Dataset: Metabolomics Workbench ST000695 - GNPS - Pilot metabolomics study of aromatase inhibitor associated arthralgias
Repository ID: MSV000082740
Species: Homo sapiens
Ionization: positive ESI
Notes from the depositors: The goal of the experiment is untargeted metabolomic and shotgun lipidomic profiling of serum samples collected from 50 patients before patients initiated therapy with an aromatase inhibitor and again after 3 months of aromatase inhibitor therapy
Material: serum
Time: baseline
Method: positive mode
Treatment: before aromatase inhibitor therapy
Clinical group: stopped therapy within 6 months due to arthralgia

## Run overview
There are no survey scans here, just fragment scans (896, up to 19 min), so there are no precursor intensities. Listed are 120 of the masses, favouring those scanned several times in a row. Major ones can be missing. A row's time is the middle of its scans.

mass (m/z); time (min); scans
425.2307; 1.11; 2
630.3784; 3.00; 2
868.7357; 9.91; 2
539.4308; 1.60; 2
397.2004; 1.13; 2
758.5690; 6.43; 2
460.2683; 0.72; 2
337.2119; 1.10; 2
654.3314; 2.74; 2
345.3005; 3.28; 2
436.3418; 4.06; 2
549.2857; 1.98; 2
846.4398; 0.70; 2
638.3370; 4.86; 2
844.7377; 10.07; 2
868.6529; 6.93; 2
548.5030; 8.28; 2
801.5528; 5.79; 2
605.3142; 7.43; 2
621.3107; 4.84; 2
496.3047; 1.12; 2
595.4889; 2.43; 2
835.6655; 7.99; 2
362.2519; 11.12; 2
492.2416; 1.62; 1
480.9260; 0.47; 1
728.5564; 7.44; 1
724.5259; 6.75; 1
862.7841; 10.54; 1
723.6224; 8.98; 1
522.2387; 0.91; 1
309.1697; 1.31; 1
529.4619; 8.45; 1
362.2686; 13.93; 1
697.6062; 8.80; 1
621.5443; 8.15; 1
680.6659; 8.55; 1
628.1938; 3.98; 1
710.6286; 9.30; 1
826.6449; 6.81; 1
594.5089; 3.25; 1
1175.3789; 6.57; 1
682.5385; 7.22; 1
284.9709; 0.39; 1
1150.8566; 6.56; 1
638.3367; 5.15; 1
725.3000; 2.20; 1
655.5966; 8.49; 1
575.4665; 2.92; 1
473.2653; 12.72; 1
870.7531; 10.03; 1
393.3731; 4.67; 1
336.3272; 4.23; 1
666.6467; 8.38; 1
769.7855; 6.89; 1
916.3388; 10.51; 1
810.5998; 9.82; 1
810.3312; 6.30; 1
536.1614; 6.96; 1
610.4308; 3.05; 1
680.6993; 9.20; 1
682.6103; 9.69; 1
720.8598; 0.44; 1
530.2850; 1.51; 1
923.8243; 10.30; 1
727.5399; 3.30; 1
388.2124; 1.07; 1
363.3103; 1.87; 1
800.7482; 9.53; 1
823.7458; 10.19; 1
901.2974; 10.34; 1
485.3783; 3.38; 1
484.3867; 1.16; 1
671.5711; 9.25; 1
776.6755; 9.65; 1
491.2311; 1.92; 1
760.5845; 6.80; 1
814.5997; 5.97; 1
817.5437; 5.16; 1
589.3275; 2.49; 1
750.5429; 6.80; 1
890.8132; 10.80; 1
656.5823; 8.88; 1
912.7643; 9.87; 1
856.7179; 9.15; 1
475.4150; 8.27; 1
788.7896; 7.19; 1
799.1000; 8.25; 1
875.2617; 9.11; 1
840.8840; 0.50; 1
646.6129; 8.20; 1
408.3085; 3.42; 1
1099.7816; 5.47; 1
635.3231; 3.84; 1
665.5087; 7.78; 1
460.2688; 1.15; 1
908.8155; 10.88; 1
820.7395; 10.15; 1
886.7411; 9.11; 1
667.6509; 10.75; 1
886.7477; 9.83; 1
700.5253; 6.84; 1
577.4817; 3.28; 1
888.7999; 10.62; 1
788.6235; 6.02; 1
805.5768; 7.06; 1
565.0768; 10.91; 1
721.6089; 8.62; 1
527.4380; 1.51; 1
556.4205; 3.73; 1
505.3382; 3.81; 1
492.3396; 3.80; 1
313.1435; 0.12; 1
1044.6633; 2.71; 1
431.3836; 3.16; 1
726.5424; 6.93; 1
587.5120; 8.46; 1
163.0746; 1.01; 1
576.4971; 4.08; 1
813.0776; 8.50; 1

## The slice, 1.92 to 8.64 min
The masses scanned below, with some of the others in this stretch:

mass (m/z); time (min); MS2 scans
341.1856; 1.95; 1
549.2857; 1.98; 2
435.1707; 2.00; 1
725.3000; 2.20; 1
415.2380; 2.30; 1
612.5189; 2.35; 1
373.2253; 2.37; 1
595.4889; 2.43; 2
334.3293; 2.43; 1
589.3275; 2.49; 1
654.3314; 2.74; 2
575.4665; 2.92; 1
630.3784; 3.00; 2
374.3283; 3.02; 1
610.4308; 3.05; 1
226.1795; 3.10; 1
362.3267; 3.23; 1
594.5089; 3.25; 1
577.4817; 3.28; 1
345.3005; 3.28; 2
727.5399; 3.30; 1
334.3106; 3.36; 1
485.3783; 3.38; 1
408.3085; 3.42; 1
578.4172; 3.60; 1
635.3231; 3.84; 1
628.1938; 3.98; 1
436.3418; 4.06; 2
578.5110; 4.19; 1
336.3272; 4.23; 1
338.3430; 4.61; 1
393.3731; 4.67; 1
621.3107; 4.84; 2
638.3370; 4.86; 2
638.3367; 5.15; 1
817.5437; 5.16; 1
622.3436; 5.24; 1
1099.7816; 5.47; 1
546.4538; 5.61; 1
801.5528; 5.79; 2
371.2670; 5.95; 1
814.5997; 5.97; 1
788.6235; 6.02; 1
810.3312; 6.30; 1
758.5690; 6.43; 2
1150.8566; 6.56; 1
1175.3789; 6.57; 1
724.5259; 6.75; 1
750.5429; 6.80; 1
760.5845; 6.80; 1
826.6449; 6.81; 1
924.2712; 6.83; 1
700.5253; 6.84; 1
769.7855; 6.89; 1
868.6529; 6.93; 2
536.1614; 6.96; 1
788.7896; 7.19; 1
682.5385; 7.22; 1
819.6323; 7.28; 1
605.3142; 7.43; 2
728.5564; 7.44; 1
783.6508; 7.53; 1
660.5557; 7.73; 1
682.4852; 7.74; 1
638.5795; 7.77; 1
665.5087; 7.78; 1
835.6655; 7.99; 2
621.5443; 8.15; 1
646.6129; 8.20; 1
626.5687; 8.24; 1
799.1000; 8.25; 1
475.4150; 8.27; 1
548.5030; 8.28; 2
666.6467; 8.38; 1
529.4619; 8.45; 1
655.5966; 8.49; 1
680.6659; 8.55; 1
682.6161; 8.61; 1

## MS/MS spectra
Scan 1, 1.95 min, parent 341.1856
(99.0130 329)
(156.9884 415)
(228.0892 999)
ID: Best ion formula, uncertain: C20H25N2O3+.
Assigned peaks:
- m/z 228.0892 C13H12N2O2+•

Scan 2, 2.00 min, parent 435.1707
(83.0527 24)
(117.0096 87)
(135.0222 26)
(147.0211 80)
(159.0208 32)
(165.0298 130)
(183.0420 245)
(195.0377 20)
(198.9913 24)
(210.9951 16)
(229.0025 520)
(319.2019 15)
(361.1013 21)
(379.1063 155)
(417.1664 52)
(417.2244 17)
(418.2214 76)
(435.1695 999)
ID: Likely formula C19H32O7P2 ([M+H]+, ion C19H33O7P2+).
Assigned peaks:
- m/z 147.0211 C5H8O3P+
- m/z 159.0208 C6H8O3P+
- m/z 198.9913 C4H9O5P2+
- m/z 229.0025 C5H11O6P2+
- m/z 379.1063 C15H25O7P2+ (loss of C4H8)
- m/z 435.1695 C19H33O7P2+ (precursor)
Chance of each structure for C19H32O7P2 [M+H]+:
- 0.20 CC(C)(C)c1ccc(OP2OCC(CO)(COP(O)O)CO2)c(C(C)(C)C)c1 (in silico)
- 0.80 something else

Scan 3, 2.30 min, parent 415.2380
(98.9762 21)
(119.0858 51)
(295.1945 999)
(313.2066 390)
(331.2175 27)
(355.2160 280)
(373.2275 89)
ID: Mass differences fit C2H4O2 to 355.2160. Fragments with one fitting formula: 119.0858 C9H11+.

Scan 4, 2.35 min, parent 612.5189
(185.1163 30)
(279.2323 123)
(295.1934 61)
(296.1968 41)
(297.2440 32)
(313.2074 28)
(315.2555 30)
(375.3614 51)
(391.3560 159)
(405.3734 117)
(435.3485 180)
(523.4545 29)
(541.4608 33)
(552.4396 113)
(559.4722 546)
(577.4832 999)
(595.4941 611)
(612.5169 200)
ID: Likely formula C36H66O6 ([M+NH4]+, ion C36H70NO6+).
Assigned peaks:
- m/z 279.2323 C18H31O2+
- m/z 375.3614 C26H47O+
- m/z 391.3560 C26H47O2+
- m/z 405.3734 C27H49O2+
- m/z 552.4396 C33H60O6+•
- m/z 559.4722 C36H63O4+ (loss of 2 H2O + NH3)
- m/z 577.4832 C36H65O5+ (loss of H2O + NH3)
- m/z 595.4941 C36H67O6+ (loss of NH3)
- m/z 612.5169 C36H70NO6+ (precursor)

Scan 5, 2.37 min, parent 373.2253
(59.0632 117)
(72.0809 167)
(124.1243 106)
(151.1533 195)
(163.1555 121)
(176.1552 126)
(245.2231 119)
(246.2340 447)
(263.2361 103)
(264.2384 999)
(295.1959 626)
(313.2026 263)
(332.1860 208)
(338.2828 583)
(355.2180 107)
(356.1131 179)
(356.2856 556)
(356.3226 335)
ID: Fragments with one fitting formula: 163.1555 C6H19N4O+, 72.0809 C4H10N+.

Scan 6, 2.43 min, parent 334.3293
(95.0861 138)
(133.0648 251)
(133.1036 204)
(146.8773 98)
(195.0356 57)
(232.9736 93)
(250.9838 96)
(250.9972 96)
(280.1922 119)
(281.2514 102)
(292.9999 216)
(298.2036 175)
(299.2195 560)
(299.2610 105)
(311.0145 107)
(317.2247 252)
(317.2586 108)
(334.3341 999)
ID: Fragments with one fitting formula: 95.0861 C7H11+.

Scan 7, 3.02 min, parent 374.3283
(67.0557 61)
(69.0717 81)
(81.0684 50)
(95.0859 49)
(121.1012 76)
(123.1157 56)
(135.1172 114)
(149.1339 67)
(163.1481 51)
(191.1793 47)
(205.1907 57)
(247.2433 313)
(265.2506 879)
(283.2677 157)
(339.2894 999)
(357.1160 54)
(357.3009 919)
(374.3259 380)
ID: Likely the lipid MG 18:1 (C21H40O4, [M+NH4]+).
Assigned peaks:
- m/z 95.0859 C7H11+
- m/z 121.1012 C9H13+
- m/z 135.1172 C10H15+
- m/z 163.1481 C12H19+
- m/z 191.1793 C14H23+
- m/z 247.2433 C18H31+
- m/z 339.2894 C21H39O3+ (loss of H2O + NH3)
- m/z 357.3009 C21H41O4+ (loss of NH3)
- m/z 374.3259 C21H44NO4+ (precursor)

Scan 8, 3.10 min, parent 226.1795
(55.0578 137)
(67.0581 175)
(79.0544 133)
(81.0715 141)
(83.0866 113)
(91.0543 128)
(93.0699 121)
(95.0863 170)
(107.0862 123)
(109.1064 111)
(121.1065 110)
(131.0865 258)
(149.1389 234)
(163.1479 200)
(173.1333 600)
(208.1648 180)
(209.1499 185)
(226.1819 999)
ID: Composition C13H24NO2+; not identified further. A better scan would help confirm this.
Assigned peaks:
- m/z 79.0544 C6H7+ (loss of C7H17NO2)
- m/z 83.0866 C6H11+ (loss of C7H13NO2)
- m/z 91.0543 C7H7+
- m/z 93.0699 C7H9+ (loss of C6H15NO2)
- m/z 95.0863 C7H11+ (loss of C6H13NO2)
- m/z 107.0862 C8H11+ (loss of C5H13NO2)
- m/z 131.0865 C10H11+
- m/z 163.1479 C12H19+ (loss of CH5NO2)
- m/z 173.1333 C13H17+ (loss of 2 H2O + NH3)
- m/z 226.1819 C13H24NO2+ (precursor)

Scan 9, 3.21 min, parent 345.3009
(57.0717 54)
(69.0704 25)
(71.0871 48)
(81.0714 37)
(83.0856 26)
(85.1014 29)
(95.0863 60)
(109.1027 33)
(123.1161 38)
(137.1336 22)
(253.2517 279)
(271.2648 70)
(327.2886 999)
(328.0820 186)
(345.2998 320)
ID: Composition C20H41O4+; not identified further.
Assigned peaks:
- m/z 95.0863 C7H11+
- m/z 253.2517 C17H33O+ (loss of C3H8O3)
- m/z 271.2648 C17H35O2+ (loss of C3H6O2)
- m/z 327.2886 C20H39O3+ (loss of H2O)
- m/z 345.2998 C20H41O4+ (precursor)

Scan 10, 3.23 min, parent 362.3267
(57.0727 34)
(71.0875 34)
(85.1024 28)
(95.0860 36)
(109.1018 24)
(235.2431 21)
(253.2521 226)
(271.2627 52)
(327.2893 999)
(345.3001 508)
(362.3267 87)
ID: Likely the lipid MG 17:0 (C20H40O4, [M+NH4]+).
Assigned peaks:
- m/z 253.2521 C17H33O+
- m/z 271.2627 C17H35O2+ (loss of C3H9NO2)
- m/z 327.2893 C20H39O3+ (loss of H2O + NH3)
- m/z 345.3001 C20H41O4+ (loss of NH3)
- m/z 362.3267 C20H44NO4+ (precursor)

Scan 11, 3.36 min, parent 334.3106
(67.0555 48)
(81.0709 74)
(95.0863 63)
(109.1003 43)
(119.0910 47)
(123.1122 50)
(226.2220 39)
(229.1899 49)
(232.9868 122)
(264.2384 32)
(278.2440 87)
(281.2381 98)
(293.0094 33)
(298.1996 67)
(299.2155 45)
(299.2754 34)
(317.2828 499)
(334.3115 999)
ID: Composition C22H40NO+; not identified further.
Assigned peaks:
- m/z 81.0709 C6H9+
- m/z 95.0863 C7H11+
- m/z 109.1003 C8H13+
- m/z 299.2754 C22H35+ (loss of H2O + NH3)
- m/z 317.2828 C22H37O+ (loss of NH3)
- m/z 334.3115 C22H40NO+ (precursor)

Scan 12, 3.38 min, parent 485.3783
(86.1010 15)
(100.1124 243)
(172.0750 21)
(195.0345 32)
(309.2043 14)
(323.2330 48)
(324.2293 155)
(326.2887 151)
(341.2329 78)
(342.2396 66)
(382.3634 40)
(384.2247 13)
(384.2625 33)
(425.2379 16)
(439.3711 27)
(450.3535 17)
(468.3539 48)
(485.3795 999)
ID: Mass differences fit NH3 to 468.3539. Fragments with one fitting formula: 100.1124 C6H14N+.

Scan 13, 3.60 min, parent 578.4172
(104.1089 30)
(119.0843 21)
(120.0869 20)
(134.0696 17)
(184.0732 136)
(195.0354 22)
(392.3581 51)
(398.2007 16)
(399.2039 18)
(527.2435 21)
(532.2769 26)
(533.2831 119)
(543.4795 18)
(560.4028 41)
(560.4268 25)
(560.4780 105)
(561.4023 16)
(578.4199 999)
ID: Tentatively the lipid PC O-22:1 (C30H60NO7P, [M+H]+).

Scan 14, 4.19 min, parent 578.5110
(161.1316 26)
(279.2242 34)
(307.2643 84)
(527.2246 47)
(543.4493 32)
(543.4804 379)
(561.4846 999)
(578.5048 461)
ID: Likely formula C36H64O4 ([M+NH4]+, ion C36H68NO4+).
Assigned peaks:
- m/z 307.2643 C20H35O2+
- m/z 543.4804 C36H63O3+ (loss of H2O + NH3)
- m/z 561.4846 C36H65O4+ (loss of NH3)

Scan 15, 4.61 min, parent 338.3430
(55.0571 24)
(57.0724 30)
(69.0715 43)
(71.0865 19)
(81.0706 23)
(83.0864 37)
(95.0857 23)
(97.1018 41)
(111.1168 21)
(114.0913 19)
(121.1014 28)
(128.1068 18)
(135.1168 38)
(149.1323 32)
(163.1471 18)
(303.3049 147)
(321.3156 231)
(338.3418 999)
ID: FA 22:1 amide, C22H43NO, [M+H]+ (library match). The chain is known only by its carbons and double bonds.
Assigned peaks:
- m/z 71.0865 C5H11+
- m/z 81.0706 C6H9+
- m/z 83.0864 C6H11+
- m/z 95.0857 C7H11+
- m/z 97.1018 C7H13+
- m/z 111.1168 C8H15+
- m/z 114.0913 C6H12NO+
- m/z 121.1014 C9H13+
- m/z 128.1068 C7H14NO+
- m/z 135.1168 C10H15+
- m/z 149.1323 C11H17+
- m/z 303.3049 C22H39+ (loss of H2O + NH3)
- m/z 321.3156 C22H41O+ (loss of NH3)
- m/z 338.3418 C22H44NO+ (precursor)

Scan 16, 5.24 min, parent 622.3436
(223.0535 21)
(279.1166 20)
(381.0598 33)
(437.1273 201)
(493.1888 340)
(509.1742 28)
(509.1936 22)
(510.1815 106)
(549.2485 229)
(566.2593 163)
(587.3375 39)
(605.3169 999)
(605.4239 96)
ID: [M+NH4]+ of C33H50O6P2; best candidate, uncertain: Bis (2,4-di-tert-butylphenyl) pentaerythritol diphosphite, CC(C)(C)c1ccc(OP2OCC3(CO2)COP(Oc2ccc(C(C)(C)C)cc2C(C)(C)C)OC3)c(C(C)(C)C)c1.
Assigned peaks:
- m/z 437.1273 C21H27O6P2+ (loss of C12H27N)
- m/z 493.1888 C25H35O6P2+ (loss of C8H19N)
- m/z 605.3169 C33H51O6P2+ (loss of NH3)
Chance of each structure for C33H50O6P2 [M+NH4]+:
- 0.69 Bis (2,4-di-tert-butylphenyl) pentaerythritol diphosphite, CC(C)(C)c1ccc(OP2OCC3(CO2)COP(Oc2ccc(C(C)(C)C)cc2C(C)(C)C)OC3)c(C(C)(C)C)c1
- 0.31 something else

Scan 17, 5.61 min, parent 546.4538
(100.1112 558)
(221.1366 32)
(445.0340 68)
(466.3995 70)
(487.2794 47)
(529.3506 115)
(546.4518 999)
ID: Fragments with one fitting formula: 100.1112 C6H14N+. Ranked ion formulas (unconfirmed): C31H64NO4S+ 0.09.

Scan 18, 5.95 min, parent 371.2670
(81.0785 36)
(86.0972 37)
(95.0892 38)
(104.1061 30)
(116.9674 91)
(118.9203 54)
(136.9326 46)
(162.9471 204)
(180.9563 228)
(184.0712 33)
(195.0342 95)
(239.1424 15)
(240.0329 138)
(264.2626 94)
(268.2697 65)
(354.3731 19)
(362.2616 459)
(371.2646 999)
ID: Fragments with one fitting formula: 104.1061 C5H14NO+, 86.0972 C5H12N+.

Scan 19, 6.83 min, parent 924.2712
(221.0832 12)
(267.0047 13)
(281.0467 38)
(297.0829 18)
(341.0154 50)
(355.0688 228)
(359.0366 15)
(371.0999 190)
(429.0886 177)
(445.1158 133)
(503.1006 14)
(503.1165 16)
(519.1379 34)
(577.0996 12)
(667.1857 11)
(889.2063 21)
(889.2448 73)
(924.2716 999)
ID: Reads as siloxane background ion.

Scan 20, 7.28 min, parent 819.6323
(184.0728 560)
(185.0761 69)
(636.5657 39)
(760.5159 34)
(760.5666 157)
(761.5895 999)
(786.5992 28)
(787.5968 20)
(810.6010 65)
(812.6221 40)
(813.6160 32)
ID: Tentatively the lipid SM 43:6;O2 (C48H87N2O6P, [M+H]+).
Assigned peaks:
- m/z 184.0728 C5H15NO4P+
- m/z 760.5666 C45H79NO6P+ (loss of C3H9N)
- m/z 761.5895 C46H82O6P+ (loss of C2H6N2)

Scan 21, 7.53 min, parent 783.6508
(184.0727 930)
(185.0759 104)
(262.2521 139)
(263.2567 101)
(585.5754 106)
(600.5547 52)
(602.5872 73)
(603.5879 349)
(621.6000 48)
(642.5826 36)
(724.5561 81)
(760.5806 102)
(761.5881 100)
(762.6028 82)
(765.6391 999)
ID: Mass differences fit H2O to 765.6391, C6H12O6 to 603.5879.

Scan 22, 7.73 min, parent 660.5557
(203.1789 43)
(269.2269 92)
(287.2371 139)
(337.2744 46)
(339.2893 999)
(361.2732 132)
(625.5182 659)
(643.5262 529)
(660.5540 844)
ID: diacylglycerol; DG 18:1_20:4; C41H70O5; [M+NH4]+. Double-bond positions are not determined.
Assigned peaks:
- m/z 203.1789 C15H23+
- m/z 269.2269 C20H29+
- m/z 287.2371 C20H31O+
- m/z 337.2744 C21H37O3+
- m/z 339.2893 C21H39O3+
- m/z 361.2732 C23H37O3+
- m/z 625.5182 C41H69O4+ (loss of H2O + NH3)
- m/z 643.5262 C41H71O5+ (loss of NH3)
- m/z 660.5540 C41H74NO5+ (precursor)

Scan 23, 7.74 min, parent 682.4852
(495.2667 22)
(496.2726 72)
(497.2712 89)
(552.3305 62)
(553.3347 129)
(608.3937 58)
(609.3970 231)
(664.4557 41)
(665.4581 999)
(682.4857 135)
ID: Best ion formula, uncertain: C42H67NO4P+. The selected precursor is its M+2 isotope peak.

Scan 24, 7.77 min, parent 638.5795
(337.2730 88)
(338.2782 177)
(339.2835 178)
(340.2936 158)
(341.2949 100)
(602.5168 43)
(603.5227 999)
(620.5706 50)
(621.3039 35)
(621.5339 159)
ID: Best ion formula, uncertain: C40H77O5+. The selected precursor is its M+1 isotope peak.

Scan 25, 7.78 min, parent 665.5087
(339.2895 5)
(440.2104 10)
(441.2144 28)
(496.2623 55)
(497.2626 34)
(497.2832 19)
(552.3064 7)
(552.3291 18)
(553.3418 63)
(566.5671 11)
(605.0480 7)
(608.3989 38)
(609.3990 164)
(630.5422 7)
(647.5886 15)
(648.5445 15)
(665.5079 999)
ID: Comes out with scan 22, and together they fit one molecule, C41H70O5, as [M+NH4]+ there and [M+Na]+ here. So this ion is probably C41H70NaO5+.

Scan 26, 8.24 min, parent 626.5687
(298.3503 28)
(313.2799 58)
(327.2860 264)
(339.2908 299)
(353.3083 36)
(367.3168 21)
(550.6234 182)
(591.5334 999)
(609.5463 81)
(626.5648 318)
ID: Mass differences fit H2O + NH3 to 591.5334. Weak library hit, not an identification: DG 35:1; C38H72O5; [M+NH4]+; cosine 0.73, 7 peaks.

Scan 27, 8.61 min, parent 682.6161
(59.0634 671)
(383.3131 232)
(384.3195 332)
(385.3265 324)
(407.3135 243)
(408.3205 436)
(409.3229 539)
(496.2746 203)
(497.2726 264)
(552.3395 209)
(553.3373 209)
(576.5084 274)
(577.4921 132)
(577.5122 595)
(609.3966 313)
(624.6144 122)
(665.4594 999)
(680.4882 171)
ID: Best ion formula, uncertain: C41H81N2O5+. The selected precursor is its M+1 isotope peak.

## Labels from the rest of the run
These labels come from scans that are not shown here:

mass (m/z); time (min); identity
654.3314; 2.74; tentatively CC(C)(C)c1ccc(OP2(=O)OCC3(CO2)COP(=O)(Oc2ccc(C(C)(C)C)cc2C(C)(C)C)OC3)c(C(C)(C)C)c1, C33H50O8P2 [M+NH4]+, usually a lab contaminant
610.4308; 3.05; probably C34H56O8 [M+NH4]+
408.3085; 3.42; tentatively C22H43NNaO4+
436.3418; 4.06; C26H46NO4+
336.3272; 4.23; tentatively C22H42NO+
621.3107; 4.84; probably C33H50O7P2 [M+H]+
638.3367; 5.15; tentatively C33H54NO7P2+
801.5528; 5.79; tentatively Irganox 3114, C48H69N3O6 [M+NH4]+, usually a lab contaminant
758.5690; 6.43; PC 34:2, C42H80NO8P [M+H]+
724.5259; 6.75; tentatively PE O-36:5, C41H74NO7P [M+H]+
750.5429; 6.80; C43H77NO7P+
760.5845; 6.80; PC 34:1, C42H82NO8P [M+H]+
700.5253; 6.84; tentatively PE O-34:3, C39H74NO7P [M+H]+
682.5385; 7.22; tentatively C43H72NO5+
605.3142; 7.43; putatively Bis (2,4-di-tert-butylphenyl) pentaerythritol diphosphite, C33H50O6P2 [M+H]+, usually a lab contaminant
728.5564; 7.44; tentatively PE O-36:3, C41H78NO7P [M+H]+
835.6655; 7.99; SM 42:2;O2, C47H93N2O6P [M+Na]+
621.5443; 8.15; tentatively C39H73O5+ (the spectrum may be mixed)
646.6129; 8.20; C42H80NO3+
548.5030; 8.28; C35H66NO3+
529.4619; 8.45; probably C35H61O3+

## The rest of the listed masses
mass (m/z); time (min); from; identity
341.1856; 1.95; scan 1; tentatively C20H25N2O3+
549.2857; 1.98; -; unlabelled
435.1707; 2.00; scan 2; probably C19H32O7P2 [M+H]+
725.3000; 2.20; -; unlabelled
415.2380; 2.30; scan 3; unlabelled
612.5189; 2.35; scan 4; probably C36H66O6 [M+NH4]+
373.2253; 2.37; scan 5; unlabelled
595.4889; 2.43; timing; probably [M+H]+ of the molecule that gives 612.5189 (C36H66O6)
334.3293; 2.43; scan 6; unlabelled
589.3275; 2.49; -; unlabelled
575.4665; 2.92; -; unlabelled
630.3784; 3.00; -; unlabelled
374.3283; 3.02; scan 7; likely MG 18:1, C21H40O4 [M+NH4]+
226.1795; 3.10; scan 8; probably C13H24NO2+
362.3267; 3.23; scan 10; likely MG 17:0, C20H40O4 [M+NH4]+
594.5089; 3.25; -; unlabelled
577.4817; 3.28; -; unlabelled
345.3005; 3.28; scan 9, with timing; probably [M+H]+ of the molecule that gives 362.3267 (likely MG 17:0)
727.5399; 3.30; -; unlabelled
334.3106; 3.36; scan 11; C22H40NO+
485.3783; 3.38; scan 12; unlabelled
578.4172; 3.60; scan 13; tentatively PC O-22:1, C30H60NO7P [M+H]+
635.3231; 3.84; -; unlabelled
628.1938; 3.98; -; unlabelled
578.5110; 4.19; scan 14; probably C36H64O4 [M+NH4]+
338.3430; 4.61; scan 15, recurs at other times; putatively FA 22:1 amide, C22H43NO [M+H]+, usually a lab contaminant (perhaps background, or a peak's tail)
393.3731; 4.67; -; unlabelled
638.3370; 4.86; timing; probably [M+NH4]+ of the molecule that gives 621.3107 (C33H50O7P2)
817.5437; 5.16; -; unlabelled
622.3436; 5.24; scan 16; tentatively Bis (2,4-di-tert-butylphenyl) pentaerythritol diphosphite, C33H50O6P2 [M+NH4]+, usually a lab contaminant
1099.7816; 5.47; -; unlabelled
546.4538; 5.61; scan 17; unlabelled
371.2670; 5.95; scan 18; unlabelled
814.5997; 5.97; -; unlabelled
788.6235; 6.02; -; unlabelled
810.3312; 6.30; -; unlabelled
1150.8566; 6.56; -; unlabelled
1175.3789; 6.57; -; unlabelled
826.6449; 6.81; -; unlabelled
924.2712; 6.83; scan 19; probably a siloxane background ion
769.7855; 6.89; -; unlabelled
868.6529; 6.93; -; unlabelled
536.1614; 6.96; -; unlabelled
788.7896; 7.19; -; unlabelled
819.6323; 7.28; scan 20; tentatively SM 43:6;O2, C48H87N2O6P [M+H]+
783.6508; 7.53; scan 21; unlabelled
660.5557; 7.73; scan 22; DG 18:1_20:4, C41H70O5 [M+NH4]+
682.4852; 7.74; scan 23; perhaps an isotope peak of C42H67NO4P+
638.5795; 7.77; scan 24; perhaps an isotope peak of C40H77O5+
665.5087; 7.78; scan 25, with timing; probably [M+Na]+ of the molecule that gives 660.5557 (DG 18:1_20:4)
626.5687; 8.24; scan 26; unlabelled
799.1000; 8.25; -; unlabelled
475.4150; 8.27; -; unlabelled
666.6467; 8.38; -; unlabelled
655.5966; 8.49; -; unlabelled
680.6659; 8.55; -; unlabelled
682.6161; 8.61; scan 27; perhaps an isotope peak of C41H81N2O5+

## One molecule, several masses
- At 2.35 min, 2 masses probably come from one molecule, C36H66O6: 612.5189 [M+NH4]+ and 595.4889 [M+H]+.
- At 3.23 min, 2 masses probably come from one molecule, likely MG 17:0 (C20H40O4): 362.3267 [M+NH4]+ and 345.3005 [M+H]+.
- At 4.84 min, 2 masses probably come from one molecule, C33H50O7P2: 621.3107 [M+H]+ and 638.3370 [M+NH4]+.
- At 7.73 min, 2 masses probably come from one molecule, DG 18:1_20:4 (C41H70O5): 660.5557 [M+NH4]+ and 665.5087 [M+Na]+.